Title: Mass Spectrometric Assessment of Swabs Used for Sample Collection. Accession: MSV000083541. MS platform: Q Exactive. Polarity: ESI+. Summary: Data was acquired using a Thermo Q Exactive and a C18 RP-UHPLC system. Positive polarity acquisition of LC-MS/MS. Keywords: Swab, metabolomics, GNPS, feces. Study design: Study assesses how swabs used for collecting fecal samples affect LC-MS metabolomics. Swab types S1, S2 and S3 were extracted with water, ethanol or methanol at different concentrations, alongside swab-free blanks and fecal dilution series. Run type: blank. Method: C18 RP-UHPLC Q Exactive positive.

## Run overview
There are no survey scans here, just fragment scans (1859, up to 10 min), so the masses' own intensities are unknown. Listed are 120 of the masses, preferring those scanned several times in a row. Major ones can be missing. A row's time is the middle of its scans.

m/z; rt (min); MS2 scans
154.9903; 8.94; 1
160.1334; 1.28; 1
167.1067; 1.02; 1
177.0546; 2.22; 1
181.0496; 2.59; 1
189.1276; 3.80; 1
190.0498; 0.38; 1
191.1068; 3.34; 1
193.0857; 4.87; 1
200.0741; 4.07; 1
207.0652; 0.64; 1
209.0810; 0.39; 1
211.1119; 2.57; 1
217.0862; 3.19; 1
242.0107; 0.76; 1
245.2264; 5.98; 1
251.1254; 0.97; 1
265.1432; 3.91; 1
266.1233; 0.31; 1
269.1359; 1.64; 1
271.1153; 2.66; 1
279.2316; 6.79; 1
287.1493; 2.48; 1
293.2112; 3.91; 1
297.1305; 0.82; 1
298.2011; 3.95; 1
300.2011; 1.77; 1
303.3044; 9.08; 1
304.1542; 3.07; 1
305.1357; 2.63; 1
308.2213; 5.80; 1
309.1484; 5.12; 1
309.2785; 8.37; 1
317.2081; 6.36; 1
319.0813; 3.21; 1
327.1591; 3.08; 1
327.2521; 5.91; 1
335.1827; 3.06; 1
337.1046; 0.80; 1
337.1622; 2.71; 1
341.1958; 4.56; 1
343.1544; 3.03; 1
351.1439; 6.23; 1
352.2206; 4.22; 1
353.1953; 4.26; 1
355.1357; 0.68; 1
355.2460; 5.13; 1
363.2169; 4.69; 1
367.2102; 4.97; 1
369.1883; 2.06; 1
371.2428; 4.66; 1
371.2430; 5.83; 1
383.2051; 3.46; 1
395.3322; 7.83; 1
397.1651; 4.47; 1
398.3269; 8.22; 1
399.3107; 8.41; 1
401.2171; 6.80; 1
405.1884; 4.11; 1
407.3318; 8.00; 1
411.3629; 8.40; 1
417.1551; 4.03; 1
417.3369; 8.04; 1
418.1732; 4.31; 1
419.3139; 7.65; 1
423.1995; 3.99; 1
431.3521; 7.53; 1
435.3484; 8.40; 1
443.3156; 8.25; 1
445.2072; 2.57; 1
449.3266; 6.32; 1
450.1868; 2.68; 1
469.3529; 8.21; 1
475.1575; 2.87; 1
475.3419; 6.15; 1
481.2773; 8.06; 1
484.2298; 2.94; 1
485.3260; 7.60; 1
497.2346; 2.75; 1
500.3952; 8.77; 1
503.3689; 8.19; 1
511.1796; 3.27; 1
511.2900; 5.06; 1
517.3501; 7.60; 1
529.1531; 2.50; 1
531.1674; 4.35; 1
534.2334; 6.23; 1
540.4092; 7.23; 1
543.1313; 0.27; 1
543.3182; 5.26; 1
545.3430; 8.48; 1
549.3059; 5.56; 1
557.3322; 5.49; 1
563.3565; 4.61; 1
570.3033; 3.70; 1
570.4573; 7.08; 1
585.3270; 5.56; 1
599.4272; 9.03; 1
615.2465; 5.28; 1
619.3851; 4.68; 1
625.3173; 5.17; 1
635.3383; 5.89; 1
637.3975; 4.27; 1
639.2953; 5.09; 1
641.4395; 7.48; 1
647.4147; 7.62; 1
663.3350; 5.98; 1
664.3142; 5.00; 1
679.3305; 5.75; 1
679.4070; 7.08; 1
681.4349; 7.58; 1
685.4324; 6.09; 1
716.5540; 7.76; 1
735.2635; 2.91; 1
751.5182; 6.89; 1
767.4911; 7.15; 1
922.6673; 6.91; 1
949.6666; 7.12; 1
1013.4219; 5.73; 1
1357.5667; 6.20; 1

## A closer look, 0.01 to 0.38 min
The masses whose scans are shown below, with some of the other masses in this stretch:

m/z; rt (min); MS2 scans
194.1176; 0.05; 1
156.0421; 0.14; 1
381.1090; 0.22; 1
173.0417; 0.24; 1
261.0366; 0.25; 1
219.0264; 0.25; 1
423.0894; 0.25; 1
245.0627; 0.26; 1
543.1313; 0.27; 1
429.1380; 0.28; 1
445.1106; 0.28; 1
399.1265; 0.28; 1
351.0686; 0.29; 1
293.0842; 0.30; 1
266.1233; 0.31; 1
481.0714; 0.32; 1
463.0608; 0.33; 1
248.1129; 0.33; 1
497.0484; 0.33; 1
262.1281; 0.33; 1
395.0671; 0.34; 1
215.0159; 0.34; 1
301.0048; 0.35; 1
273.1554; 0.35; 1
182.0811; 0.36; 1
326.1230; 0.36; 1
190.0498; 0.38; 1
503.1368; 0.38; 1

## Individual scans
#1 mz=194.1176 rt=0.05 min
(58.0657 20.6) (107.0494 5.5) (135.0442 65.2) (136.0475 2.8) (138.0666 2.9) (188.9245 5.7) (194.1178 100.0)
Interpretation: Tentatively (4-carboxyphenyl)methyl-trimethylazanium, C[N+](C)(C)Cc1ccc(C(=O)O)cc1 or a related isomer (C11H16NO2, [M]+).
Peak formulas, by exact mass:
- m/z 58.0657 C3H8N+
- m/z 107.0494 C7H7O+ loss of C4H9NO
- m/z 135.0442 C8H7O2+ loss of C3H9N
- m/z 194.1178 C11H16NO2+ (precursor)
Chance of each structure for C11H16NO2 [M]+:
- (4-carboxyphenyl)methyl-trimethylazanium, C[N+](C)(C)Cc1ccc(C(=O)O)cc1: 34%
- (3-carboxyphenyl)methyl-trimethylazanium, C[N+](C)(C)Cc1cccc(C(=O)O)c1: 6%
- not listed: 60%

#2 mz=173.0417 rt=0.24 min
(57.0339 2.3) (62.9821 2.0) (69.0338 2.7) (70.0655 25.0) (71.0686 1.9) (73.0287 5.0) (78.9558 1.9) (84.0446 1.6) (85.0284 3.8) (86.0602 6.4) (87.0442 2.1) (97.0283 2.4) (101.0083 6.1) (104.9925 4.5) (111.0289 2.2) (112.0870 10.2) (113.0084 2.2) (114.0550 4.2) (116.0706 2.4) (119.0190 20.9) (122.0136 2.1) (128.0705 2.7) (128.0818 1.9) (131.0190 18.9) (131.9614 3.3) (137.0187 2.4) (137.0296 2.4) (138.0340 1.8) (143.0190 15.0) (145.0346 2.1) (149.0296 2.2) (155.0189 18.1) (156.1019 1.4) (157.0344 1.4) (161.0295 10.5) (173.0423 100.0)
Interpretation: Low-mass fragments fit 87.0442 C4H7O2+, 73.0287 C3H5O2+, 57.0339 C3H5O+. No confident formula. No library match.

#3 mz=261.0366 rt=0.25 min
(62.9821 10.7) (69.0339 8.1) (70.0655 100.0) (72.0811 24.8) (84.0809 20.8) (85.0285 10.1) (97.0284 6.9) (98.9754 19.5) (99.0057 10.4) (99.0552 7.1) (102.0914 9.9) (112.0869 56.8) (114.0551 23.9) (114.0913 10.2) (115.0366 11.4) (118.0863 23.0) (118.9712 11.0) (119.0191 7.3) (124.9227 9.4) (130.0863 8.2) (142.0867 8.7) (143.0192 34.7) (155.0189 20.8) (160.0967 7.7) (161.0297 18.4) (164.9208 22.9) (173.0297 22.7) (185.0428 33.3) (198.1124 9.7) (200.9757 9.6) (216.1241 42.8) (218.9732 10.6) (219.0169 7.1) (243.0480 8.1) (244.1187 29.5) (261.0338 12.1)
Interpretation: Low-mass fragments fit 114.0551 C5H8NO2+, 112.0869 C5H10N3+, 99.0552 C4H7N2O+, 97.0284 C5H5O2+, 85.0285 C4H5O2+, 84.0809 C5H10N+, 69.0339 C4H5O+. Commonly read as 84.0809 (lysine or pipecolate immonium), though other structures fit. No confident formula. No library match.

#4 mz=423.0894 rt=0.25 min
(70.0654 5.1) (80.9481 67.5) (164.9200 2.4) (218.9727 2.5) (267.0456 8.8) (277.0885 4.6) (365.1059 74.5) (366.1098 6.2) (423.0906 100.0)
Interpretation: Reads as inorganic or metal-containing ion. This scan alone may not settle the call.

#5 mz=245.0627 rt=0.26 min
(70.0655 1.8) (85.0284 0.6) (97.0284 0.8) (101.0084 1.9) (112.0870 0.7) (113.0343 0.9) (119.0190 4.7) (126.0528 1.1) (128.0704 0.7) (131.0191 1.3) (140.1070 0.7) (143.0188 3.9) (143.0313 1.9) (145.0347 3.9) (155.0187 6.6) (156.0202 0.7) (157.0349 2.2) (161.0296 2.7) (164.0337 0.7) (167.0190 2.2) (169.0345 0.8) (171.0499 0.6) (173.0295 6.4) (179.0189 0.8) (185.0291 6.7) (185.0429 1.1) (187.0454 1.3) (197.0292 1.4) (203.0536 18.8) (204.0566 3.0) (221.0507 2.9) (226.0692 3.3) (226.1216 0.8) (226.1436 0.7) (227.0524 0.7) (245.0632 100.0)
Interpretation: Ion formula probably C8H14NaO7+.
Peak formulas, by exact mass:
- m/z 97.0284 C5H5O2+
- m/z 143.0313 C4H8NaO4+
- m/z 167.0190 C4H7O7+ loss of C4H7Na
- m/z 169.0345 C4H9O7+ loss of C4H5Na
- m/z 179.0189 C5H7O7+ loss of C3H7Na
- m/z 185.0429 C6H10NaO5+ loss of C2H4O2
- m/z 203.0536 C6H12NaO6+ loss of C2H2O
- m/z 245.0632 C8H14NaO7+ (precursor)

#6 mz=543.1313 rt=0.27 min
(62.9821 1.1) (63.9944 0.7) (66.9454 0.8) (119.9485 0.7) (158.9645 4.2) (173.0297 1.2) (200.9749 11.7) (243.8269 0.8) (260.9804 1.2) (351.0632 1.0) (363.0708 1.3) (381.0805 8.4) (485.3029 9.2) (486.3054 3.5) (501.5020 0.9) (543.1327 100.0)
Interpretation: Ion formula probably C21H28NaO15+. This scan alone may not settle the call.

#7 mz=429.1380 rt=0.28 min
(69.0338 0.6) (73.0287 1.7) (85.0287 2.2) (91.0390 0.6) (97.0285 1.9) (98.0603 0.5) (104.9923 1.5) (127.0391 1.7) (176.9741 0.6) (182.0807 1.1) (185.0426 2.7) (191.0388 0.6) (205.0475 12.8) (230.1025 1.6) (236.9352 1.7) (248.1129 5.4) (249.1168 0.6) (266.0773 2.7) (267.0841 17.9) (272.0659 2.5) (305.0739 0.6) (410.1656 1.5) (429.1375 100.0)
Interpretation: Tentatively COc1cc(C(O)C(O)CO)cc(OC)c1OC1OC(CO)C(O)C(O)C1O or a related isomer (C17H26O11, [M+Na]+).
Peak formulas, by exact mass:
- m/z 73.0287 C3H5O2+
- m/z 85.0287 C4H5O2+
- m/z 97.0285 C5H5O2+
- m/z 127.0391 C6H7O3+
- m/z 185.0426 C6H10NaO5+
- m/z 205.0475 C9H10NaO4+
- m/z 266.0773 C11H15NaO6+•
- m/z 267.0841 C11H16NaO6+
- m/z 429.1375 C17H26NaO11+ (precursor)

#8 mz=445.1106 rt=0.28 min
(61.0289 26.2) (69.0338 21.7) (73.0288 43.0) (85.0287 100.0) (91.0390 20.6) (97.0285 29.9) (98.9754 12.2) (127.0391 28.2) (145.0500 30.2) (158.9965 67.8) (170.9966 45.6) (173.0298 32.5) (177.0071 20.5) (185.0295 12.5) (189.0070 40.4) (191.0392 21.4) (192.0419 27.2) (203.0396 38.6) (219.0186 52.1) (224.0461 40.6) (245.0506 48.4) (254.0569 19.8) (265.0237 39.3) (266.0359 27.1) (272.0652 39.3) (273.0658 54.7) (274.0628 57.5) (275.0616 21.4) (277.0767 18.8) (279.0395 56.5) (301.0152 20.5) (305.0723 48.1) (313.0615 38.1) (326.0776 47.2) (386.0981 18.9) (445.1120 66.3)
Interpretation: Comes out with scan 7, and the two masses fit one molecule, C17H26O11, as [M+Na]+ there and [M+K]+ here. Going by this scan only: Low-mass fragments fit 127.0391 C6H7O3+, 97.0285 C5H5O2+, 91.0390 C3H7O3+, 85.0287 C4H5O2+, 73.0288 C3H5O2+, 69.0338 C4H5O+, 61.0289 C2H5O2+. Candidate ion formulas, none certain: C14H25N2O12S+ 0.10. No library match.

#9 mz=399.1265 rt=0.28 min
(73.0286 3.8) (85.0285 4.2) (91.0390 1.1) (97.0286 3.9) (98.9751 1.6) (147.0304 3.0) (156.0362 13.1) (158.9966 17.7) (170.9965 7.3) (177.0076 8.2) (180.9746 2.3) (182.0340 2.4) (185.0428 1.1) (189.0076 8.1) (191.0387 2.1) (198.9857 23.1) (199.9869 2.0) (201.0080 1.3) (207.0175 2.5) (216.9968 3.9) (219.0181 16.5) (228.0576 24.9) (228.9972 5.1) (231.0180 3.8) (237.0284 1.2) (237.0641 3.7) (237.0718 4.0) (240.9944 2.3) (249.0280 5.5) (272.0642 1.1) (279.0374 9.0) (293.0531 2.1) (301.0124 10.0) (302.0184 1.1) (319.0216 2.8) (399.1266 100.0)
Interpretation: The ion is C16H24NaO10+. This scan alone may not settle the call.

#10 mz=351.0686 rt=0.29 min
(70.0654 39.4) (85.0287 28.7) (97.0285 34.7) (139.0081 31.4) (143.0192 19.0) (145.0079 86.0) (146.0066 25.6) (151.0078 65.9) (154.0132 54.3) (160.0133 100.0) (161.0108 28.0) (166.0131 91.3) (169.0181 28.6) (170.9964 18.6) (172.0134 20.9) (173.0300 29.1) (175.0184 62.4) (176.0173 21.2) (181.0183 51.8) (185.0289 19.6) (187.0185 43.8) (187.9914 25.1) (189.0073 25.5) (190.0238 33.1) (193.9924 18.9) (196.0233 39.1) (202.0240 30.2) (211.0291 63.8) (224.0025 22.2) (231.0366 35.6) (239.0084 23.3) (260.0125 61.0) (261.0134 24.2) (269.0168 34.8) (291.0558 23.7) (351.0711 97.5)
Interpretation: Low-mass fragments fit 154.0132 C6H4NO4+, 97.0285 C5H5O2+, 85.0287 C4H5O2+, 70.0654 C4H8N+. Commonly read as 70.0654 (proline immonium), though other structures fit. No confident formula. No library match.

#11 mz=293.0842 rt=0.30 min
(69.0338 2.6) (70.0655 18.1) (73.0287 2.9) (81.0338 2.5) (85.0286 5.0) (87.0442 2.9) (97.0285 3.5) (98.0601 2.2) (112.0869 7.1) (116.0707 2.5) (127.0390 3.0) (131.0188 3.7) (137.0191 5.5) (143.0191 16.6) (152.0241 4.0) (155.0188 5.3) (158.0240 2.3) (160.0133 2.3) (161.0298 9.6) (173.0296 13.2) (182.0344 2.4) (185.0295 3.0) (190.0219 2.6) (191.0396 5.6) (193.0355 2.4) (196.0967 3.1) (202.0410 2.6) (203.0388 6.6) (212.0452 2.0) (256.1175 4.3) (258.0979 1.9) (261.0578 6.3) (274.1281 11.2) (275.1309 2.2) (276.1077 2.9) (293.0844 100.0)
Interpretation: Neutral losses: CH4O to 261.0578. Low-mass fragments fit 116.0707 C5H10NO2+, 112.0869 C5H10N3+, 98.0601 C5H8NO+, 97.0285 C5H5O2+, 87.0442 C4H7O2+, 85.0286 C4H5O2+, 81.0338 C5H5O+, 73.0287 C3H5O2+, 70.0655 C4H8N+, 69.0338 C4H5O+. Commonly read as 70.0655 (proline immonium), though other structures fit. No confident formula. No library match.

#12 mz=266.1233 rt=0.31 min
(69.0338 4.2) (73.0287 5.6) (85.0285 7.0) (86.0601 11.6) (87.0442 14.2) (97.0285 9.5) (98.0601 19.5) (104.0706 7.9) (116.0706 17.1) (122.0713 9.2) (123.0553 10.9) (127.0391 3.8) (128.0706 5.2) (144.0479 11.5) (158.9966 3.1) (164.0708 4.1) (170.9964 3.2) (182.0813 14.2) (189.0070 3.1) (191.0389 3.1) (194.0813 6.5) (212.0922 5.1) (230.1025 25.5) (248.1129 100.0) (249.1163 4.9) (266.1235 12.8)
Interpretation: Tentatively 1-[(3-carboxypropyl)amino]-1-deoxy-fructofuranose, O=C(O)CCCNCC1(O)OC(CO)C(O)C1O or a related isomer (C10H19NO7, [M+H]+).
Peak formulas, by exact mass:
- m/z 69.0338 C4H5O+
- m/z 73.0287 C3H5O2+
- m/z 85.0285 C4H5O2+
- m/z 86.0601 C4H8NO+
- m/z 87.0442 C4H7O2+
- m/z 97.0285 C5H5O2+
- m/z 98.0601 C5H8NO+
- m/z 104.0706 C4H10NO2+
- m/z 116.0706 C5H10NO2+
- m/z 128.0706 C6H10NO2+
- m/z 164.0708 C9H10NO2+
- m/z 182.0813 C9H12NO3+
- m/z 194.0813 C10H12NO3+
- m/z 212.0922 C10H14NO4+ loss of 3 H2O
- m/z 230.1025 C10H16NO5+ loss of 2 H2O
- m/z 248.1129 C10H18NO6+ loss of H2O
- m/z 266.1235 C10H20NO7+ (precursor)
Chance of each structure for C10H19NO7 [M+H]+:
- 1-[(3-carboxypropyl)amino]-1-deoxy-fructofuranose, O=C(O)CCCNCC1(O)OC(CO)C(O)C1O: 37%
- O=C(O)CCCNCC1(O)OCC(O)C(O)C1O: 3%
- not listed: 60%

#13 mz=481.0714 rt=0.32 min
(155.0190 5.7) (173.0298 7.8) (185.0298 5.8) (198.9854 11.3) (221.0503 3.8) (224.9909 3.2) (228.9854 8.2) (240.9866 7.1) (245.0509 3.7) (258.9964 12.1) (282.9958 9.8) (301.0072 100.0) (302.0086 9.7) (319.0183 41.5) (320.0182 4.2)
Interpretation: Neutral losses: C6H10O5 to 319.0183, C6H12O6 to 301.0072. No confident formula. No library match.

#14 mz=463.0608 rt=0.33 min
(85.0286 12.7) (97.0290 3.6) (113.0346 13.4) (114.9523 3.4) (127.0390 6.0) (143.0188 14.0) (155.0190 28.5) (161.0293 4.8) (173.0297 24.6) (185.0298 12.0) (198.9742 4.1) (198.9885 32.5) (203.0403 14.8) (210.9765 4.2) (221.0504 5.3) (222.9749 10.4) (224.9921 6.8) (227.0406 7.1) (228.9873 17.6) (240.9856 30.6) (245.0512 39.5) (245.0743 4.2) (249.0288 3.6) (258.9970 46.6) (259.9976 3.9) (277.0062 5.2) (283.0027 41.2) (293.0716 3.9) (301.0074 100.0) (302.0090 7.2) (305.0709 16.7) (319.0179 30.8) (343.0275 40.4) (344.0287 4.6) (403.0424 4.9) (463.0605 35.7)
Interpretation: Neutral losses: C6H10O5 to 301.0074. Low-mass fragments fit 113.0346 C4H5N2O2+, 85.0286 C4H5O2+. No confident formula. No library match.

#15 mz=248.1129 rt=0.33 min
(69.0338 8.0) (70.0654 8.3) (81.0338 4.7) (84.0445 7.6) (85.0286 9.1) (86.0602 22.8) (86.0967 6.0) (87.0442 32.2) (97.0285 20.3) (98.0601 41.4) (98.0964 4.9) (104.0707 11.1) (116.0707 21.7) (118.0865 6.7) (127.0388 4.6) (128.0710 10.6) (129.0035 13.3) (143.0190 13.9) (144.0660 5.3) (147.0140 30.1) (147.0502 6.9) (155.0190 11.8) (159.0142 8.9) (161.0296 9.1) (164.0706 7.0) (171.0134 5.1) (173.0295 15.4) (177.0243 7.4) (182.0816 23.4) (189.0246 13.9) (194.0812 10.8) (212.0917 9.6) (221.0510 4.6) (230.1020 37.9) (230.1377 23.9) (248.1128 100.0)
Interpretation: Appears at about the same time as scan 12, and together they fit one molecule, C10H19NO7, as [M+H]+ there and [M+H-H2O]+ here. So this ion is probably C10H18NO6+.
Peak formulas, by exact mass:
- m/z 69.0338 C4H5O+
- m/z 70.0654 C4H8N+
- m/z 81.0338 C5H5O+
- m/z 84.0445 C4H6NO+
- m/z 85.0286 C4H5O2+
- m/z 86.0602 C4H8NO+
- m/z 86.0967 C5H12N+
- m/z 87.0442 C4H7O2+
- m/z 97.0285 C5H5O2+
- m/z 98.0601 C5H8NO+
- m/z 98.0964 C6H12N+
- m/z 104.0707 C4H10NO2+
- m/z 116.0707 C5H10NO2+
- m/z 118.0865 C5H12NO2+
- m/z 127.0388 C6H7O3+
- m/z 128.0710 C6H10NO2+
- m/z 144.0660 C6H10NO3+
- m/z 164.0706 C9H10NO2+
- m/z 182.0816 C9H12NO3+
- m/z 194.0812 C10H12NO3+ loss of 3 H2O
- m/z 212.0917 C10H14NO4+ loss of 2 H2O
- m/z 230.1020 C10H16NO5+ loss of H2O
- m/z 248.1128 C10H18NO6+ (precursor)

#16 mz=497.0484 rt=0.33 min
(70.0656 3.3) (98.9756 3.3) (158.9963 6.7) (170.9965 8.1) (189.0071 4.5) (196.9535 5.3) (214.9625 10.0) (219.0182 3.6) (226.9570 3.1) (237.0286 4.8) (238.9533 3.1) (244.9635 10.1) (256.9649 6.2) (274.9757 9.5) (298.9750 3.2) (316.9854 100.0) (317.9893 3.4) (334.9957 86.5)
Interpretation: Probably not a sample metabolite as such: iron adduct ion, FeC18H21N2O11+.

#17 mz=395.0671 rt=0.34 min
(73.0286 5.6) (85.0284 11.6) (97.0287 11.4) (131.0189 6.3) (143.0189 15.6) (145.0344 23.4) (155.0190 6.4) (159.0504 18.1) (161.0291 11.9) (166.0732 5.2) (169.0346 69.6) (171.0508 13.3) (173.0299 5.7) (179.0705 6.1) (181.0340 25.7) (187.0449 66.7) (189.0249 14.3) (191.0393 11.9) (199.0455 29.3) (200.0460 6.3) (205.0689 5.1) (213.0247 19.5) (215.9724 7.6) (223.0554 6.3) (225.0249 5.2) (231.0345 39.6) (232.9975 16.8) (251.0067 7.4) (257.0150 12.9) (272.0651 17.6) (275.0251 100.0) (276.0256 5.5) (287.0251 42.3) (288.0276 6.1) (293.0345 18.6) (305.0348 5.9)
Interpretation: Low-mass fragments fit 97.0287 C5H5O2+, 85.0284 C4H5O2+, 73.0286 C3H5O2+. No confident formula. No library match.

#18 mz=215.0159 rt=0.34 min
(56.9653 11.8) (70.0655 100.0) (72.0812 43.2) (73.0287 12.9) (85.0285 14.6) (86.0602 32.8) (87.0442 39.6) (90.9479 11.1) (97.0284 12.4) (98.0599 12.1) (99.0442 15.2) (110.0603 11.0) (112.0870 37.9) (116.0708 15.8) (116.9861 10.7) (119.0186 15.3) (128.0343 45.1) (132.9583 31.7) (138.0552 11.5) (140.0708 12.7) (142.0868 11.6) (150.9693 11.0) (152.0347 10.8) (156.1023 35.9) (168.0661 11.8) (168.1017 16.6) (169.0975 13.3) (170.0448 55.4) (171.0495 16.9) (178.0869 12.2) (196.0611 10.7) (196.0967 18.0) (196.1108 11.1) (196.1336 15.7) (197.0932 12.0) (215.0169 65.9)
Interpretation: Low-mass fragments fit 87.0442 C4H7O2+, 85.0285 C4H5O2+, 73.0287 C3H5O2+. No confident formula. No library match.

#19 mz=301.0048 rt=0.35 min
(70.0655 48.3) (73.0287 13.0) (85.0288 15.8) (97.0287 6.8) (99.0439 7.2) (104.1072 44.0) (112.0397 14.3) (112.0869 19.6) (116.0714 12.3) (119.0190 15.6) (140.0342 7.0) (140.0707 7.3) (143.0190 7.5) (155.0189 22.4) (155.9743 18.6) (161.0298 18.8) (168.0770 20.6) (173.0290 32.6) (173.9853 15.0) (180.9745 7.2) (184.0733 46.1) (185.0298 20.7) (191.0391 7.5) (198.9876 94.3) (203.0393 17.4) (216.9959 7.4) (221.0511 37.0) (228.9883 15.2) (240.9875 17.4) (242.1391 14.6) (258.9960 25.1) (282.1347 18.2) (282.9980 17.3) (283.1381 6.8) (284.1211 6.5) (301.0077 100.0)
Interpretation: Low-mass fragments fit 97.0287 C5H5O2+, 85.0288 C4H5O2+, 73.0287 C3H5O2+, 70.0655 C4H8N+. Commonly read as 70.0655 (proline immonium), though other structures fit. No confident formula. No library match.

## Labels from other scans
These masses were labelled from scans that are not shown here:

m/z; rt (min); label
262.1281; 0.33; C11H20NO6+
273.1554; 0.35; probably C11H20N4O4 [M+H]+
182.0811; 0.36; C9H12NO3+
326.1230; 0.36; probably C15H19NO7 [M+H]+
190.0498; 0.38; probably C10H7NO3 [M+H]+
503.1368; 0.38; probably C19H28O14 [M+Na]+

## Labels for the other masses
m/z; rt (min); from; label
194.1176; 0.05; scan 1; tentatively (4-carboxyphenyl)methyl-trimethylazanium or an isomer, C11H16NO2 [M]+, usually a lab contaminant
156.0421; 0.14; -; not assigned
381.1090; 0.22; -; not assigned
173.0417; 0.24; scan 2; not assigned
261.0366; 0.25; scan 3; not assigned
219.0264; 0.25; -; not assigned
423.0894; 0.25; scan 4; probably an inorganic or metal-containing ion
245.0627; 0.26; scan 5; tentatively C8H14NaO7+
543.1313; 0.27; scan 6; tentatively C21H28NaO15+
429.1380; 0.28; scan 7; tentatively COc1cc(C(O)C(O)CO)cc(OC)c1OC1OC(CO)C(O)C(O)C1O or an isomer, C17H26O11 [M+Na]+
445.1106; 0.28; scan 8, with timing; probably [M+K]+ of the molecule that gives 429.1380 (C17H26O11)
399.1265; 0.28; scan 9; probably C16H24NaO10+
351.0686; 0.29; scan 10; not assigned
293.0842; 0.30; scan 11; not assigned
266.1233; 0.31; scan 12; tentatively 1-[(3-carboxypropyl)amino]-1-deoxy-fructofuranose or an isomer, C10H19NO7 [M+H]+
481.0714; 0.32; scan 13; not assigned
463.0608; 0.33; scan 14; not assigned
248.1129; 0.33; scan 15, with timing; probably [M+H-H2O]+ of the molecule that gives 266.1233 (C10H19NO7)
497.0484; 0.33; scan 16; probably an iron adduct ion
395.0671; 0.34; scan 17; not assigned
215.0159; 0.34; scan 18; not assigned
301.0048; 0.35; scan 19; not assigned

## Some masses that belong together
- At 0.28 min, 2 masses probably come from one molecule, tentatively COc1cc(C(O)C(O)CO)cc(OC)c1OC1OC(CO)C(O)C(O)C1O or an isomer (C17H26O11): 429.1380 [M+Na]+ and 445.1106 [M+K]+.
- At 0.31 min, 2 masses probably come from one molecule, tentatively 1-[(3-carboxypropyl)amino]-1-deoxy-fructofuranose or an isomer (C10H19NO7): 266.1233 [M+H]+ and 248.1129 [M+H-H2O]+.